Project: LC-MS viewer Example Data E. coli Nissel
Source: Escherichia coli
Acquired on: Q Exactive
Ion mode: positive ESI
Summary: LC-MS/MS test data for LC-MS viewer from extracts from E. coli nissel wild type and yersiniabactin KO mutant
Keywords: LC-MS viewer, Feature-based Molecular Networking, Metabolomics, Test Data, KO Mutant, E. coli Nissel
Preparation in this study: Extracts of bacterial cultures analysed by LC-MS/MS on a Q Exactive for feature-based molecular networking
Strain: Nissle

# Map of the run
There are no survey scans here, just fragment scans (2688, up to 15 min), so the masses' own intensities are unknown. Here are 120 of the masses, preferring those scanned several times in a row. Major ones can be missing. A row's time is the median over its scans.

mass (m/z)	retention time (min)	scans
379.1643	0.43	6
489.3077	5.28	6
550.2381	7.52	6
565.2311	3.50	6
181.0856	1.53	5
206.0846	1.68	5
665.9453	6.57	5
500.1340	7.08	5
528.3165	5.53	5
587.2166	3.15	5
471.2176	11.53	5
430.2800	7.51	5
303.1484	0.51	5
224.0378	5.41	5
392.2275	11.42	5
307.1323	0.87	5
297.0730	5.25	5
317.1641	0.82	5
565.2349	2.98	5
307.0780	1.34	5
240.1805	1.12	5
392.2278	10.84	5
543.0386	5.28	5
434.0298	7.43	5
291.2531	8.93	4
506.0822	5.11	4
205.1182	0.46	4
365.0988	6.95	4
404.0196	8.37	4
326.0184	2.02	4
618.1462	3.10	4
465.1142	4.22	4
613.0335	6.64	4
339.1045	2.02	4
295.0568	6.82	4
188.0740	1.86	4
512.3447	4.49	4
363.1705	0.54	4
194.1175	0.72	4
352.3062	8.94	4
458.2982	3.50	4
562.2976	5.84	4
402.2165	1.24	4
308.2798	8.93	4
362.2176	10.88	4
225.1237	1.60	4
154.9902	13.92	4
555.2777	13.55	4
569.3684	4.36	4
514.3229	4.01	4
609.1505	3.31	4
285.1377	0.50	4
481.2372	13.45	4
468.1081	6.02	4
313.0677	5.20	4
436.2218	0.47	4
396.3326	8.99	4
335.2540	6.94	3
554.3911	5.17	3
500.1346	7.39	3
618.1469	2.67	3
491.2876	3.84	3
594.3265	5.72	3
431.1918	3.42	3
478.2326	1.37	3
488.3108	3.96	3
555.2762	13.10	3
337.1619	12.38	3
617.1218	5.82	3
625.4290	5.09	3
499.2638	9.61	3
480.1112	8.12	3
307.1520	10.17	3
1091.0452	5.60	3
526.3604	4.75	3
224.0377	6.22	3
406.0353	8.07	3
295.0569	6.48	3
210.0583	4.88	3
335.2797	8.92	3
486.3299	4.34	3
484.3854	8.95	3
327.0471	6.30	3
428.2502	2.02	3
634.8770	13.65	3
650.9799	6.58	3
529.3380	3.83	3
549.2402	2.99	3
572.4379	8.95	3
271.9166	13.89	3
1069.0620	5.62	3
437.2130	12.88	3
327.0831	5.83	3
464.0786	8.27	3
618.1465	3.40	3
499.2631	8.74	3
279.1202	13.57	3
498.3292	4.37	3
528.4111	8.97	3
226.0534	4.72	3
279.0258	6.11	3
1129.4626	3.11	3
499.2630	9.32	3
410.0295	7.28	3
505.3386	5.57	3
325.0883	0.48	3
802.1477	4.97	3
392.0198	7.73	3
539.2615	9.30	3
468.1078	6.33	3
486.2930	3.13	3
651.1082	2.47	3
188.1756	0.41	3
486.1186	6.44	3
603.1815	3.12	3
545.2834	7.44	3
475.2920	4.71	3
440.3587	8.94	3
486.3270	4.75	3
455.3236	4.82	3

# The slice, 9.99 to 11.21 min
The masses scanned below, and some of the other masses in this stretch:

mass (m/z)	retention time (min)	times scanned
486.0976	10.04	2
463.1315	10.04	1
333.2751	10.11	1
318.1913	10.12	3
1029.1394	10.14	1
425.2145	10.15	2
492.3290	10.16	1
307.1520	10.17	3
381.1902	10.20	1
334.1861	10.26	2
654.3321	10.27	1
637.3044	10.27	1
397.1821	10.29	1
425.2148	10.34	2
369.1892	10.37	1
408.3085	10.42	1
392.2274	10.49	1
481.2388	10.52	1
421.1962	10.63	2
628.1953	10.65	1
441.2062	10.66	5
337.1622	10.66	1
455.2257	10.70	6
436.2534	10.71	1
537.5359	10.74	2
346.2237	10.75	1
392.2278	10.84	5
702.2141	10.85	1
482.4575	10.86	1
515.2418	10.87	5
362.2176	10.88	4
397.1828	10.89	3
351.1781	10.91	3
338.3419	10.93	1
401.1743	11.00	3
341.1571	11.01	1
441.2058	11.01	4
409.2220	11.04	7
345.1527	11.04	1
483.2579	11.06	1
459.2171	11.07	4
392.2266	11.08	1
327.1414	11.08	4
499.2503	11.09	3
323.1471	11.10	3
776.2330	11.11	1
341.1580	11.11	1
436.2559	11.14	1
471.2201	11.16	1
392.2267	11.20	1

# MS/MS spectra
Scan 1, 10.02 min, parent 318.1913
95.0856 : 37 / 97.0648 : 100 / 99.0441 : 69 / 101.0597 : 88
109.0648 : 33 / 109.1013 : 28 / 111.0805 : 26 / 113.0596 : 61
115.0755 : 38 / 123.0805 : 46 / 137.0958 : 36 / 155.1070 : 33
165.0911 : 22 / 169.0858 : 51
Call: Likely formula C15H24O6 ([M+NH4]+, ion C15H28NO6+).
Peak formulas, by exact mass: m/z 95.0856 C7H11+; m/z 97.0648 C6H9O+; m/z 99.0441 C5H7O2+; m/z 101.0597 C5H9O2+; m/z 109.0648 C7H9O+; m/z 109.1013 C8H13+; m/z 111.0805 C7H11O+; m/z 113.0596 C6H9O2+; m/z 115.0755 C6H11O2+; m/z 123.0805 C8H11O+; m/z 137.0958 C9H13O+; m/z 155.1070 C9H15O2+; m/z 165.0911 C10H13O2+; m/z 169.0858 C9H13O3+

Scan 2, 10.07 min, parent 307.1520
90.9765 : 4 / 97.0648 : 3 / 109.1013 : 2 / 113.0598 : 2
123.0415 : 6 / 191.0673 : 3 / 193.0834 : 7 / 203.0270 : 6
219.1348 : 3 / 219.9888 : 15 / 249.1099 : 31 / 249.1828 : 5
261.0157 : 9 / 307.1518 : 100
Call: Likely formula C15H24O5 ([M+Na]+, ion C15H24NaO5+).
Peak formulas, by exact mass: m/z 97.0648 C6H9O+; m/z 109.1013 C8H13+; m/z 113.0598 C6H9O2+; m/z 123.0415 C5H8NaO2+; m/z 191.0673 C9H12NaO3+; m/z 193.0834 C9H14NaO3+; m/z 219.1348 C12H20NaO2+; m/z 249.1099 C12H18NaO4+; m/z 307.1518 C15H24NaO5+ (precursor)
Chance of each structure for C15H24O5 [M+Na]+: Dihydroartemisinin, CC1CCC2C(C)C(O)OC3OC4(C)CCC1C32OO4, p=7%; C=CC(O)C1OC(C)(C)OC1C1OC(C)(C)OCC1=C, p=5%; not listed, p=88%

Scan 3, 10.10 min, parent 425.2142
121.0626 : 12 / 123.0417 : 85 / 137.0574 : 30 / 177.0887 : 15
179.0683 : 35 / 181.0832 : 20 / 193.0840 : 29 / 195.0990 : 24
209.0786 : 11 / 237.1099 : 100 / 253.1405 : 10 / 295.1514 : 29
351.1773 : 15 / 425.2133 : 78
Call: Likely formula C20H34O8 ([M+Na]+, ion C20H34NaO8+).
Peak formulas, by exact mass: m/z 121.0626 C6H10NaO+; m/z 123.0417 C5H8NaO2+; m/z 137.0574 C6H10NaO2+; m/z 177.0887 C9H14NaO2+; m/z 179.0683 C8H12NaO3+; m/z 181.0832 C8H14NaO3+; m/z 193.0840 C9H14NaO3+; m/z 195.0990 C9H16NaO3+; m/z 209.0786 C9H14NaO4+; m/z 237.1099 C11H18NaO4+; m/z 253.1405 C12H22NaO4+; m/z 295.1514 C14H24NaO5+; m/z 351.1773 C17H28NaO6+; m/z 425.2133 C20H34NaO8+ (precursor)

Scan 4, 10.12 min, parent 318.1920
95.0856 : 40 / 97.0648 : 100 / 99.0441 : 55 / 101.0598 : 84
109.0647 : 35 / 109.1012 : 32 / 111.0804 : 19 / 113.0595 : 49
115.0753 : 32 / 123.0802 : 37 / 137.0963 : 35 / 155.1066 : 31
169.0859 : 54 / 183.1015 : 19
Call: Likely formula C15H24O6 ([M+NH4]+, ion C15H28NO6+).
Peak formulas, by exact mass: m/z 95.0856 C7H11+; m/z 97.0648 C6H9O+; m/z 99.0441 C5H7O2+; m/z 101.0598 C5H9O2+; m/z 109.0647 C7H9O+; m/z 109.1012 C8H13+; m/z 111.0804 C7H11O+; m/z 113.0595 C6H9O2+; m/z 115.0753 C6H11O2+; m/z 123.0802 C8H11O+; m/z 137.0963 C9H13O+; m/z 155.1066 C9H15O2+; m/z 169.0859 C9H13O3+; m/z 183.1015 C10H15O3+

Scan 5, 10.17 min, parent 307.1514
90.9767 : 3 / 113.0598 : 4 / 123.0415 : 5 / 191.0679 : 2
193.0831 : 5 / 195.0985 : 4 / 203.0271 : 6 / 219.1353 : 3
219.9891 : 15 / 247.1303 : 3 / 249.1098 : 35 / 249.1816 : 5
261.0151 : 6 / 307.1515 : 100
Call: Likely formula C15H24O5 ([M+Na]+, ion C15H24NaO5+).
Peak formulas, by exact mass: m/z 113.0598 C6H9O2+; m/z 123.0415 C5H8NaO2+; m/z 191.0679 C9H12NaO3+; m/z 193.0831 C9H14NaO3+; m/z 195.0985 C9H16NaO3+; m/z 219.1353 C12H20NaO2+; m/z 247.1303 C13H20NaO3+; m/z 249.1098 C12H18NaO4+; m/z 307.1515 C15H24NaO5+ (precursor)
Chance of each structure for C15H24O5 [M+Na]+: Dihydroartemisinin, CC1CCC2C(C)C(O)OC3OC4(C)CCC1C32OO4, p=7%; C=CC(O)C1OC(C)(C)OC1C1OC(C)(C)OCC1=C, p=5%; not listed, p=88%

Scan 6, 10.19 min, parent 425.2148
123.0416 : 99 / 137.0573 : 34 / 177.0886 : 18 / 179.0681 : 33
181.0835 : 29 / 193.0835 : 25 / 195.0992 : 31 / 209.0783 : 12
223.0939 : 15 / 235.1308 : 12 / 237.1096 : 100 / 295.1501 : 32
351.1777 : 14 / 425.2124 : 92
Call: Likely formula C20H34O8 ([M+Na]+, ion C20H34NaO8+).
Peak formulas, by exact mass: m/z 123.0416 C5H8NaO2+; m/z 137.0573 C6H10NaO2+; m/z 177.0886 C9H14NaO2+; m/z 179.0681 C8H12NaO3+; m/z 181.0835 C8H14NaO3+; m/z 193.0835 C9H14NaO3+; m/z 195.0992 C9H16NaO3+; m/z 209.0783 C9H14NaO4+; m/z 223.0939 C10H16NaO4+; m/z 235.1308 C12H20NaO3+; m/z 237.1096 C11H18NaO4+; m/z 351.1777 C17H28NaO6+; m/z 425.2124 C20H34NaO8+ (precursor)

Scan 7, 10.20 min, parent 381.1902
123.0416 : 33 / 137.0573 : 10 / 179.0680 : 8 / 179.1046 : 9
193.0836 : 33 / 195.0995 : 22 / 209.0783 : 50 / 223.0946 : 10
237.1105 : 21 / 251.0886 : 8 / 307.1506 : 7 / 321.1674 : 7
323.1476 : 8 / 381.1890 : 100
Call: Likely formula C18H30O7 ([M+Na]+, ion C18H30NaO7+).
Peak formulas, by exact mass: m/z 123.0416 C5H8NaO2+; m/z 137.0573 C6H10NaO2+; m/z 179.0680 C8H12NaO3+; m/z 179.1046 C9H16NaO2+; m/z 193.0836 C9H14NaO3+; m/z 195.0995 C9H16NaO3+; m/z 209.0783 C9H14NaO4+; m/z 223.0946 C10H16NaO4+; m/z 237.1105 C11H18NaO4+; m/z 251.0886 C11H16NaO5+; m/z 307.1506 C15H24NaO5+; m/z 321.1674 C16H26NaO5+; m/z 381.1890 C18H30NaO7+ (precursor)

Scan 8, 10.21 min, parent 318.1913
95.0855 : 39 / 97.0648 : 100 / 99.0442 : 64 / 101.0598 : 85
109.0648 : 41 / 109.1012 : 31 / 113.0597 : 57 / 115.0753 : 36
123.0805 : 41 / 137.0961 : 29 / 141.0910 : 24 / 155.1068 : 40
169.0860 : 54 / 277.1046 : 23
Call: The ion is C15H28NO6+.
Peak formulas, by exact mass: m/z 95.0855 C7H11+; m/z 97.0648 C6H9O+; m/z 99.0442 C5H7O2+; m/z 101.0598 C5H9O2+; m/z 109.0648 C7H9O+; m/z 109.1012 C8H13+; m/z 113.0597 C6H9O2+; m/z 115.0753 C6H11O2+; m/z 123.0805 C8H11O+; m/z 137.0961 C9H13O+; m/z 141.0910 C8H13O2+; m/z 155.1068 C9H15O2+; m/z 169.0860 C9H13O3+

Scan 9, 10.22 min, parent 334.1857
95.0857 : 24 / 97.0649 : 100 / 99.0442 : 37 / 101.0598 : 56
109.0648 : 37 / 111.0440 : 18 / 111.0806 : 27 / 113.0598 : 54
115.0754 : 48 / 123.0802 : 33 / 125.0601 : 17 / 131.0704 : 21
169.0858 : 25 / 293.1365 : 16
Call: Likely formula C15H24O7 ([M+NH4]+, ion C15H28NO7+).
Peak formulas, by exact mass: m/z 95.0857 C7H11+; m/z 97.0649 C6H9O+; m/z 99.0442 C5H7O2+; m/z 101.0598 C5H9O2+; m/z 109.0648 C7H9O+; m/z 111.0440 C6H7O2+; m/z 111.0806 C7H11O+; m/z 113.0598 C6H9O2+; m/z 115.0754 C6H11O2+; m/z 123.0802 C8H11O+; m/z 125.0601 C7H9O2+; m/z 131.0704 C6H11O3+; m/z 169.0858 C9H13O3+

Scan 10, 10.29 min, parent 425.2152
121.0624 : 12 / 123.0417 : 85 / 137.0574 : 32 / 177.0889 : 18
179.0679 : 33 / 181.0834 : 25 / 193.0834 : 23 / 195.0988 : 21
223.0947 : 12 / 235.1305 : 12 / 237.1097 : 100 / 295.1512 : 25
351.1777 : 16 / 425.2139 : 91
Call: Likely formula C20H34O8 ([M+Na]+, ion C20H34NaO8+).
Peak formulas, by exact mass: m/z 121.0624 C6H10NaO+; m/z 123.0417 C5H8NaO2+; m/z 137.0574 C6H10NaO2+; m/z 177.0889 C9H14NaO2+; m/z 179.0679 C8H12NaO3+; m/z 181.0834 C8H14NaO3+; m/z 193.0834 C9H14NaO3+; m/z 195.0988 C9H16NaO3+; m/z 223.0947 C10H16NaO4+; m/z 235.1305 C12H20NaO3+; m/z 237.1097 C11H18NaO4+; m/z 295.1512 C14H24NaO5+; m/z 351.1777 C17H28NaO6+; m/z 425.2139 C20H34NaO8+ (precursor)

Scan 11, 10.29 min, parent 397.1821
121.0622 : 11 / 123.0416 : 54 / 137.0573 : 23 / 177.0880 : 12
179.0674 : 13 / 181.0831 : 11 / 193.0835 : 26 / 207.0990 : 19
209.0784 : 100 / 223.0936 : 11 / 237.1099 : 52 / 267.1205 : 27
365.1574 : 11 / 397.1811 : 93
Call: Likely formula C18H30O8 ([M+Na]+, ion C18H30NaO8+).
Peak formulas, by exact mass: m/z 121.0622 C6H10NaO+; m/z 123.0416 C5H8NaO2+; m/z 137.0573 C6H10NaO2+; m/z 177.0880 C9H14NaO2+; m/z 179.0674 C8H12NaO3+; m/z 181.0831 C8H14NaO3+; m/z 193.0835 C9H14NaO3+; m/z 207.0990 C10H16NaO3+; m/z 209.0784 C9H14NaO4+; m/z 223.0936 C10H16NaO4+; m/z 237.1099 C11H18NaO4+; m/z 267.1205 C12H20NaO5+; m/z 365.1574 C17H26NaO7+; m/z 397.1811 C18H30NaO8+ (precursor)

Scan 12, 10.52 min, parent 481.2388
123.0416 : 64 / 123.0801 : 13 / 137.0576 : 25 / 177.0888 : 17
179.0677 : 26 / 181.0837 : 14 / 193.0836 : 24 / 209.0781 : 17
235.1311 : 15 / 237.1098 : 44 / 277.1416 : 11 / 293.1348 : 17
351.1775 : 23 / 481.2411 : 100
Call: Likely formula C23H38O9 ([M+Na]+, ion C23H38NaO9+).
Peak formulas, by exact mass: m/z 123.0416 C5H8NaO2+; m/z 123.0801 C8H11O+; m/z 137.0576 C6H10NaO2+; m/z 177.0888 C9H14NaO2+; m/z 179.0677 C8H12NaO3+; m/z 181.0837 C8H14NaO3+; m/z 193.0836 C9H14NaO3+; m/z 209.0781 C9H14NaO4+; m/z 235.1311 C12H20NaO3+; m/z 237.1098 C11H18NaO4+; m/z 277.1416 C14H22NaO4+; m/z 293.1348 C14H22NaO5+; m/z 351.1775 C17H28NaO6+; m/z 481.2411 C23H38NaO9+ (precursor)

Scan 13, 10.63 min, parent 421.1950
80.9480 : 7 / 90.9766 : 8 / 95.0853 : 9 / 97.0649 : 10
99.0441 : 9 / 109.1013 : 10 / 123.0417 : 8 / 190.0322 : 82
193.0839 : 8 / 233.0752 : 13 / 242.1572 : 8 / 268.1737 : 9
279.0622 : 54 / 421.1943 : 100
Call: Fragments with one fitting formula: 109.1013 C8H13+, 99.0441 C5H7O2+, 97.0649 C6H9O+, 95.0853 C7H11+.

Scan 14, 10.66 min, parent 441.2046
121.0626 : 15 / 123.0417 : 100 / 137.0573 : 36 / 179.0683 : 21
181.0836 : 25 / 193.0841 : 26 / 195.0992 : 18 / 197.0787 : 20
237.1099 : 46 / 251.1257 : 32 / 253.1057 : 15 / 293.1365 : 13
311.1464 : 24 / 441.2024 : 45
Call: Reads as magnesium adduct ion (MgC17H34N2O8Na+).

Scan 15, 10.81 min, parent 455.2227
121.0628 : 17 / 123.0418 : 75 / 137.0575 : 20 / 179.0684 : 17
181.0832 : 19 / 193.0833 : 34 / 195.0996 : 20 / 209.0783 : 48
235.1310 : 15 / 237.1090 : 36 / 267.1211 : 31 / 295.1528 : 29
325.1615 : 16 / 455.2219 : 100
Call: Ranked ion formulas (unconfirmed): C25H36NaO4S+ 0.09.

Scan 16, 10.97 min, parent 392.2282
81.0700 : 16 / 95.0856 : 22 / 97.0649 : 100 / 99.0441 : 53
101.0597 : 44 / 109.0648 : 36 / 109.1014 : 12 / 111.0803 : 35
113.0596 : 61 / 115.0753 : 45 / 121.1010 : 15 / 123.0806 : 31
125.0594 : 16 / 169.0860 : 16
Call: Best ion formula, uncertain: C18H34NO8+.
Peak formulas, by exact mass: m/z 81.0700 C6H9+; m/z 95.0856 C7H11+; m/z 97.0649 C6H9O+; m/z 99.0441 C5H7O2+; m/z 101.0597 C5H9O2+; m/z 109.0648 C7H9O+; m/z 109.1014 C8H13+; m/z 111.0803 C7H11O+; m/z 113.0596 C6H9O2+; m/z 115.0753 C6H11O2+; m/z 121.1010 C9H13+; m/z 123.0806 C8H11O+; m/z 125.0594 C7H9O2+; m/z 169.0860 C9H13O3+

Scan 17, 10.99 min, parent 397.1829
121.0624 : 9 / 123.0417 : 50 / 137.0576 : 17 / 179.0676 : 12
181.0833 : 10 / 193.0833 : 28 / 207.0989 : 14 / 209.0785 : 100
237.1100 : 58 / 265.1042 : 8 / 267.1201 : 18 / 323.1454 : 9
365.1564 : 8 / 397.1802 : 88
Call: Ranked ion formulas (unconfirmed): C18H30NaO8+ 0.22.

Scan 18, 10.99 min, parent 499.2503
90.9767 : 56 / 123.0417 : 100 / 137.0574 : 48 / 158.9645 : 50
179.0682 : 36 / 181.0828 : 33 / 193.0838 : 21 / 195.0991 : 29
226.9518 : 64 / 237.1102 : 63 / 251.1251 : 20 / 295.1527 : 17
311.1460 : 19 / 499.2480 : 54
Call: Not annotated.

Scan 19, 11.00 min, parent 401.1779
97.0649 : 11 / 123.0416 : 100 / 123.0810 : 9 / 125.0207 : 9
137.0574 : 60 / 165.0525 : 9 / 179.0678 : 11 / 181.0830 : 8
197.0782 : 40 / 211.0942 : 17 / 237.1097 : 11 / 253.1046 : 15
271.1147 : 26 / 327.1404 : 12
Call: Likely formula C17H30O9 ([M+Na]+, ion C17H30NaO9+).
Peak formulas, by exact mass: m/z 97.0649 C6H9O+; m/z 123.0416 C5H8NaO2+; m/z 123.0810 C8H11O+; m/z 125.0207 C4H6NaO3+; m/z 137.0574 C6H10NaO2+; m/z 165.0525 C7H10NaO3+; m/z 179.0678 C8H12NaO3+; m/z 181.0830 C8H14NaO3+; m/z 197.0782 C8H14NaO4+; m/z 211.0942 C9H16NaO4+; m/z 237.1097 C11H18NaO4+; m/z 253.1046 C11H18NaO5+; m/z 271.1147 C11H20NaO6+; m/z 327.1404 C14H24NaO7+

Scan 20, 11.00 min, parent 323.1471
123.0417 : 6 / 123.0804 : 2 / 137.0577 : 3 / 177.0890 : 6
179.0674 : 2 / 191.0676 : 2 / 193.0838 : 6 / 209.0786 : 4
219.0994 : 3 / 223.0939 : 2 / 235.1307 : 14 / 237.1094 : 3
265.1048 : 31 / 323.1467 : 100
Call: Likely formula C15H24O6 ([M+Na]+, ion C15H24NaO6+).
Peak formulas, by exact mass: m/z 123.0417 C5H8NaO2+; m/z 123.0804 C8H11O+; m/z 137.0577 C6H10NaO2+; m/z 177.0890 C9H14NaO2+; m/z 179.0674 C8H12NaO3+; m/z 191.0676 C9H12NaO3+; m/z 193.0838 C9H14NaO3+; m/z 209.0786 C9H14NaO4+; m/z 219.0994 C11H16NaO3+; m/z 223.0939 C10H16NaO4+; m/z 235.1307 C12H20NaO3+; m/z 237.1094 C11H18NaO4+; m/z 265.1048 C12H18NaO5+; m/z 323.1467 C15H24NaO6+ (precursor)

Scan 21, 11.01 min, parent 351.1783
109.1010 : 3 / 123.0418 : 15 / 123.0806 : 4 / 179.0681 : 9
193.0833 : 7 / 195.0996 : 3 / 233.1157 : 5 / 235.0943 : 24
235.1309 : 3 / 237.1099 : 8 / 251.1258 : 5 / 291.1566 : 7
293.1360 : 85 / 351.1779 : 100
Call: Likely formula C17H28O6 ([M+Na]+, ion C17H28NaO6+).
Peak formulas, by exact mass: m/z 123.0418 C5H8NaO2+; m/z 123.0806 C8H11O+; m/z 179.0681 C8H12NaO3+; m/z 193.0833 C9H14NaO3+; m/z 233.1157 C12H18NaO3+; m/z 235.0943 C11H16NaO4+; m/z 237.1099 C11H18NaO4+; m/z 251.1258 C12H20NaO4+; m/z 291.1566 C15H24NaO4+; m/z 293.1360 C14H22NaO5+; m/z 351.1779 C17H28NaO6+ (precursor)

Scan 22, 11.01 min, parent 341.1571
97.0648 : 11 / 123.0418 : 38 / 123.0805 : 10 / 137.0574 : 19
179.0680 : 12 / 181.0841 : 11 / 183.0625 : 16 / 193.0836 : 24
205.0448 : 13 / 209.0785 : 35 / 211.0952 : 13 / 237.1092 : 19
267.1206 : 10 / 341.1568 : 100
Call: Likely formula C15H26O7 ([M+Na]+, ion C15H26NaO7+).
Peak formulas, by exact mass: m/z 97.0648 C6H9O+; m/z 123.0418 C5H8NaO2+; m/z 123.0805 C8H11O+; m/z 137.0574 C6H10NaO2+; m/z 179.0680 C8H12NaO3+; m/z 181.0841 C8H14NaO3+; m/z 183.0625 C7H12NaO4+; m/z 193.0836 C9H14NaO3+; m/z 209.0785 C9H14NaO4+; m/z 237.1092 C11H18NaO4+; m/z 267.1206 C12H20NaO5+; m/z 341.1568 C15H26NaO7+ (precursor)

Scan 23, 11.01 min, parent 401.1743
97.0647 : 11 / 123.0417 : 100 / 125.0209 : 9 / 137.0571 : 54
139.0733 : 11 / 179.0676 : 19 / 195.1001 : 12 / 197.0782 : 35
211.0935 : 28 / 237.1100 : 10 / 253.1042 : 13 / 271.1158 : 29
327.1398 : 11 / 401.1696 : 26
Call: Fragments with one fitting formula: 97.0647 C6H9O+.

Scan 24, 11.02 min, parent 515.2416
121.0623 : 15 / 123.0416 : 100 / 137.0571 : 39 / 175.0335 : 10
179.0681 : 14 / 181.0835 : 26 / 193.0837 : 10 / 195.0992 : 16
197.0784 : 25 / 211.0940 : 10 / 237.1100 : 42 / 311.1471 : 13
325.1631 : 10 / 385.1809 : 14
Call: Unknown.

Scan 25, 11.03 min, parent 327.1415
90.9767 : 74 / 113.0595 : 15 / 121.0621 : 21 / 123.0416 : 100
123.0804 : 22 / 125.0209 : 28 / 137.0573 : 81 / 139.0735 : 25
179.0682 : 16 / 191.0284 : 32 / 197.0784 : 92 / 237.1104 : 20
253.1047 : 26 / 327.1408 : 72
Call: Likely formula C14H24O7 ([M+Na]+, ion C14H24NaO7+).
Peak formulas, by exact mass: m/z 113.0595 C6H9O2+; m/z 121.0621 C6H10NaO+; m/z 123.0416 C5H8NaO2+; m/z 123.0804 C8H11O+; m/z 125.0209 C4H6NaO3+; m/z 137.0573 C6H10NaO2+; m/z 139.0735 C6H12NaO2+; m/z 179.0682 C8H12NaO3+; m/z 197.0784 C8H14NaO4+; m/z 237.1104 C11H18NaO4+; m/z 253.1047 C11H18NaO5+; m/z 327.1408 C14H24NaO7+ (precursor)

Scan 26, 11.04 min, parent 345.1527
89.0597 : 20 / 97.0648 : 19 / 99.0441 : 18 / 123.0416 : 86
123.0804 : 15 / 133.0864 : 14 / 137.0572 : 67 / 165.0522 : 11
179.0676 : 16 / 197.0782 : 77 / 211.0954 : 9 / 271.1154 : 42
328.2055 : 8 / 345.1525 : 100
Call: Likely formula C14H26O8 ([M+Na]+, ion C14H26NaO8+).
Peak formulas, by exact mass: m/z 89.0597 C4H9O2+; m/z 97.0648 C6H9O+; m/z 99.0441 C5H7O2+; m/z 123.0416 C5H8NaO2+; m/z 123.0804 C8H11O+; m/z 133.0864 C6H13O3+; m/z 137.0572 C6H10NaO2+; m/z 165.0522 C7H10NaO3+; m/z 179.0676 C8H12NaO3+; m/z 197.0782 C8H14NaO4+; m/z 271.1154 C11H20NaO6+; m/z 345.1525 C14H26NaO8+ (precursor)

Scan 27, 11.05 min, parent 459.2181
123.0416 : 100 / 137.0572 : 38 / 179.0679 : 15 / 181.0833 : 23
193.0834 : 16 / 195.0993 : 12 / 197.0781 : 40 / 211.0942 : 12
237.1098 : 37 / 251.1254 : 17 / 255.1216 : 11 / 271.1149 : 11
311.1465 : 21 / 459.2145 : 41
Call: Best ion formula, uncertain: C20H36NaO10+. Another ion of the same compound would help confirm this.
Peak formulas, by exact mass: m/z 123.0416 C5H8NaO2+; m/z 137.0572 C6H10NaO2+; m/z 179.0679 C8H12NaO3+; m/z 181.0833 C8H14NaO3+; m/z 193.0834 C9H14NaO3+; m/z 195.0993 C9H16NaO3+; m/z 197.0781 C8H14NaO4+; m/z 211.0942 C9H16NaO4+; m/z 237.1098 C11H18NaO4+; m/z 251.1254 C12H20NaO4+; m/z 271.1149 C11H20NaO6+; m/z 311.1465 C14H24NaO6+

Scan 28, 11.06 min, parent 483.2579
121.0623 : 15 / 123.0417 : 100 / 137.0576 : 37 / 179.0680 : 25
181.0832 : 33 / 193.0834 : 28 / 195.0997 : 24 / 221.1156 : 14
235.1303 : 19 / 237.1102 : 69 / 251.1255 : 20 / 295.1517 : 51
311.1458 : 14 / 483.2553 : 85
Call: No annotation.

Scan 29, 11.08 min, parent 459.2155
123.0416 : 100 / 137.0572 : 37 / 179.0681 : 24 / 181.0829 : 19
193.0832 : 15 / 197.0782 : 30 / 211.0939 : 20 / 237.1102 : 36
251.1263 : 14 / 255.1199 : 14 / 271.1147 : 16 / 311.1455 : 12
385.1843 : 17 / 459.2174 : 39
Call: Unassigned.

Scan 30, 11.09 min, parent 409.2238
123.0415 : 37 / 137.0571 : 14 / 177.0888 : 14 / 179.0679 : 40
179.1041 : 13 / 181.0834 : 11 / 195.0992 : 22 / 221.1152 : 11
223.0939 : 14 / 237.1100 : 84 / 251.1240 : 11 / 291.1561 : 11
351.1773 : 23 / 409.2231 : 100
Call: Not annotated.

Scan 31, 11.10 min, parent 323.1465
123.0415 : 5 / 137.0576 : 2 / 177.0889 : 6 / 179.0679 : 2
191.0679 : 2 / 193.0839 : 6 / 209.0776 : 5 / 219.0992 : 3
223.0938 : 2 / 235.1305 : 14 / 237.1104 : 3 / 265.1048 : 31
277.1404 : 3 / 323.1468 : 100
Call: Likely formula C15H24O6 ([M+Na]+, ion C15H24NaO6+).
Peak formulas, by exact mass: m/z 123.0415 C5H8NaO2+; m/z 137.0576 C6H10NaO2+; m/z 177.0889 C9H14NaO2+; m/z 179.0679 C8H12NaO3+; m/z 191.0679 C9H12NaO3+; m/z 193.0839 C9H14NaO3+; m/z 209.0776 C9H14NaO4+; m/z 219.0992 C11H16NaO3+; m/z 223.0938 C10H16NaO4+; m/z 235.1305 C12H20NaO3+; m/z 237.1104 C11H18NaO4+; m/z 265.1048 C12H18NaO5+; m/z 277.1404 C14H22NaO4+; m/z 323.1468 C15H24NaO6+ (precursor)

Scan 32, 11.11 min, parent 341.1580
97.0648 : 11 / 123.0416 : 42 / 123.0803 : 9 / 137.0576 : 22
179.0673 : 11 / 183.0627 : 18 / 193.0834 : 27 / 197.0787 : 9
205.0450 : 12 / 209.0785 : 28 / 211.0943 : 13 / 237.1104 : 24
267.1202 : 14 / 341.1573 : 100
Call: Likely formula C15H26O7 ([M+Na]+, ion C15H26NaO7+).
Peak formulas, by exact mass: m/z 97.0648 C6H9O+; m/z 123.0416 C5H8NaO2+; m/z 123.0803 C8H11O+; m/z 137.0576 C6H10NaO2+; m/z 179.0673 C8H12NaO3+; m/z 183.0627 C7H12NaO4+; m/z 193.0834 C9H14NaO3+; m/z 197.0787 C8H14NaO4+; m/z 209.0785 C9H14NaO4+; m/z 211.0943 C9H16NaO4+; m/z 237.1104 C11H18NaO4+; m/z 267.1202 C12H20NaO5+; m/z 341.1573 C15H26NaO7+ (precursor)

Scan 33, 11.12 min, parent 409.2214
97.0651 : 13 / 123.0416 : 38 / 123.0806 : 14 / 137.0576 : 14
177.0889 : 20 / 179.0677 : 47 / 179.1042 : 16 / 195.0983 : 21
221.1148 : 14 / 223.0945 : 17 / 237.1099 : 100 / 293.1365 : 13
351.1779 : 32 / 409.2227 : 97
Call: Fragments with one fitting formula: 123.0806 C8H11O+, 97.0651 C6H9O+.

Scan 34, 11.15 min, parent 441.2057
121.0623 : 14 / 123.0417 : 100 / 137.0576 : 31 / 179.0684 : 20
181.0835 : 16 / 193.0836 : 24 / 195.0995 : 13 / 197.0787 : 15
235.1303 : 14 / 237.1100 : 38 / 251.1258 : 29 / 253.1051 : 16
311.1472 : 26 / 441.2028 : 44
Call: Reads as magnesium adduct ion (MgC17H34N2O8Na+).

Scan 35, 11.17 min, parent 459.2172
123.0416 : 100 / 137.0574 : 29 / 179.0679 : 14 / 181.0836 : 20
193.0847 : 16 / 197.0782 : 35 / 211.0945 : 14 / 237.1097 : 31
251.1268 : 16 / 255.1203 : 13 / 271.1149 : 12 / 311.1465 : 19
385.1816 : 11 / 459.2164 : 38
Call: Unknown.

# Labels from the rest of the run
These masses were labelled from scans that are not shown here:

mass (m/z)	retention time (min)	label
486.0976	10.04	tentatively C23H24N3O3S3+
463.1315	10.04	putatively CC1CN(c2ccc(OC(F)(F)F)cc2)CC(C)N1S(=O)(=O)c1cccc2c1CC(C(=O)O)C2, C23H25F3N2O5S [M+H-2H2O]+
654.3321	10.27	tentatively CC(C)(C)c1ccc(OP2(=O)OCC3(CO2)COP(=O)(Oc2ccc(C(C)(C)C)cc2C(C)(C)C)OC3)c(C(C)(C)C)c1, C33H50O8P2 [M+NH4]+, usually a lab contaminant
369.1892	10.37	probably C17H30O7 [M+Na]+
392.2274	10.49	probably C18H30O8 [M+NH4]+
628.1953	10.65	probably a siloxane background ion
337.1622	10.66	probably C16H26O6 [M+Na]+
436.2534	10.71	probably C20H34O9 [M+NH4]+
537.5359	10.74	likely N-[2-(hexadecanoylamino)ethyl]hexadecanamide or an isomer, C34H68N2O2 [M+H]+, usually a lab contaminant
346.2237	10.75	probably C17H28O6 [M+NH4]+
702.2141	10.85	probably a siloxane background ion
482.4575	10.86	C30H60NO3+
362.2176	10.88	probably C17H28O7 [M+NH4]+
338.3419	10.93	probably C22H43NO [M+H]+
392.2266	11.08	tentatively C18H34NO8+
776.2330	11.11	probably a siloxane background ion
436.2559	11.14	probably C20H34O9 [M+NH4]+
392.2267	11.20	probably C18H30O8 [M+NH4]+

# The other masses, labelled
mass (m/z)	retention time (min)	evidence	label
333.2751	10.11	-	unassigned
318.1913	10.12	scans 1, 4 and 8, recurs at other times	probably C15H24O6 [M+NH4]+ (perhaps background, or a peak's tail)
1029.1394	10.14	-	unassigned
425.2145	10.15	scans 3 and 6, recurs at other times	probably C20H34O8 [M+Na]+ (perhaps background, or a peak's tail)
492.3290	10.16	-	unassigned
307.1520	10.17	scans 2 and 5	probably C15H24O5 [M+Na]+
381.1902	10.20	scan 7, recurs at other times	probably C18H30O7 [M+Na]+ (perhaps background, or a peak's tail)
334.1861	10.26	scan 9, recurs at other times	probably C15H24O7 [M+NH4]+ (perhaps background, or a peak's tail)
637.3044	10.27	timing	probably [M+H]+ of the molecule that gives 654.3321 (C33H50O8P2), usually a lab contaminant
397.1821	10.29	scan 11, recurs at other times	probably C18H30O8 [M+Na]+ (perhaps background, or a peak's tail)
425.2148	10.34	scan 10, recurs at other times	probably C20H34O8 [M+Na]+ (perhaps background, or a peak's tail)
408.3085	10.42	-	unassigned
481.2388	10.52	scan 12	probably C23H38O9 [M+Na]+
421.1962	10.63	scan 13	unassigned
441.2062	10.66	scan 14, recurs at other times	probably a magnesium adduct ion (perhaps background, or a peak's tail)
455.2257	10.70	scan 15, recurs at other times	unassigned (perhaps background, or a peak's tail)
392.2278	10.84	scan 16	tentatively C18H34NO8+
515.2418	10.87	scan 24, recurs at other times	unassigned (perhaps background, or a peak's tail)
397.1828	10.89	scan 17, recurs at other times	unassigned (perhaps background, or a peak's tail)
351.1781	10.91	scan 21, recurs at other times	probably C17H28O6 [M+Na]+ (perhaps background, or a peak's tail)
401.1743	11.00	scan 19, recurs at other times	probably C17H30O9 [M+Na]+ (perhaps background, or a peak's tail)
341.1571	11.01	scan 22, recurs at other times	probably C15H26O7 [M+Na]+ (perhaps background, or a peak's tail)
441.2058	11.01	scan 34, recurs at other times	probably a magnesium adduct ion (perhaps background, or a peak's tail)
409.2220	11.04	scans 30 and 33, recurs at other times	unassigned (perhaps background, or a peak's tail)
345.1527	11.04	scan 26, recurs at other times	probably C14H26O8 [M+Na]+ (perhaps background, or a peak's tail)
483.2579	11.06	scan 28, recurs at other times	unassigned (perhaps background, or a peak's tail)
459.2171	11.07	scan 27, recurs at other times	tentatively C20H36NaO10+ (perhaps background, or a peak's tail)
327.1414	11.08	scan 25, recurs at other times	probably C14H24O7 [M+Na]+ (perhaps background, or a peak's tail)
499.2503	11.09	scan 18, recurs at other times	unassigned (perhaps background, or a peak's tail)
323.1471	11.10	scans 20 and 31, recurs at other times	probably C15H24O6 [M+Na]+ (perhaps background, or a peak's tail)
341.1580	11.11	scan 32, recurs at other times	probably C15H26O7 [M+Na]+ (perhaps background, or a peak's tail)
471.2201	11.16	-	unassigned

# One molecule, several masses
- At 10.27 min, 2 masses probably come from one molecule, tentatively CC(C)(C)c1ccc(OP2(=O)OCC3(CO2)COP(=O)(Oc2ccc(C(C)(C)C)cc2C(C)(C)C)OC3)c(C(C)(C)C)c1 (C33H50O8P2), usually a lab contaminant: 654.3321 [M+NH4]+ and 637.3044 [M+H]+.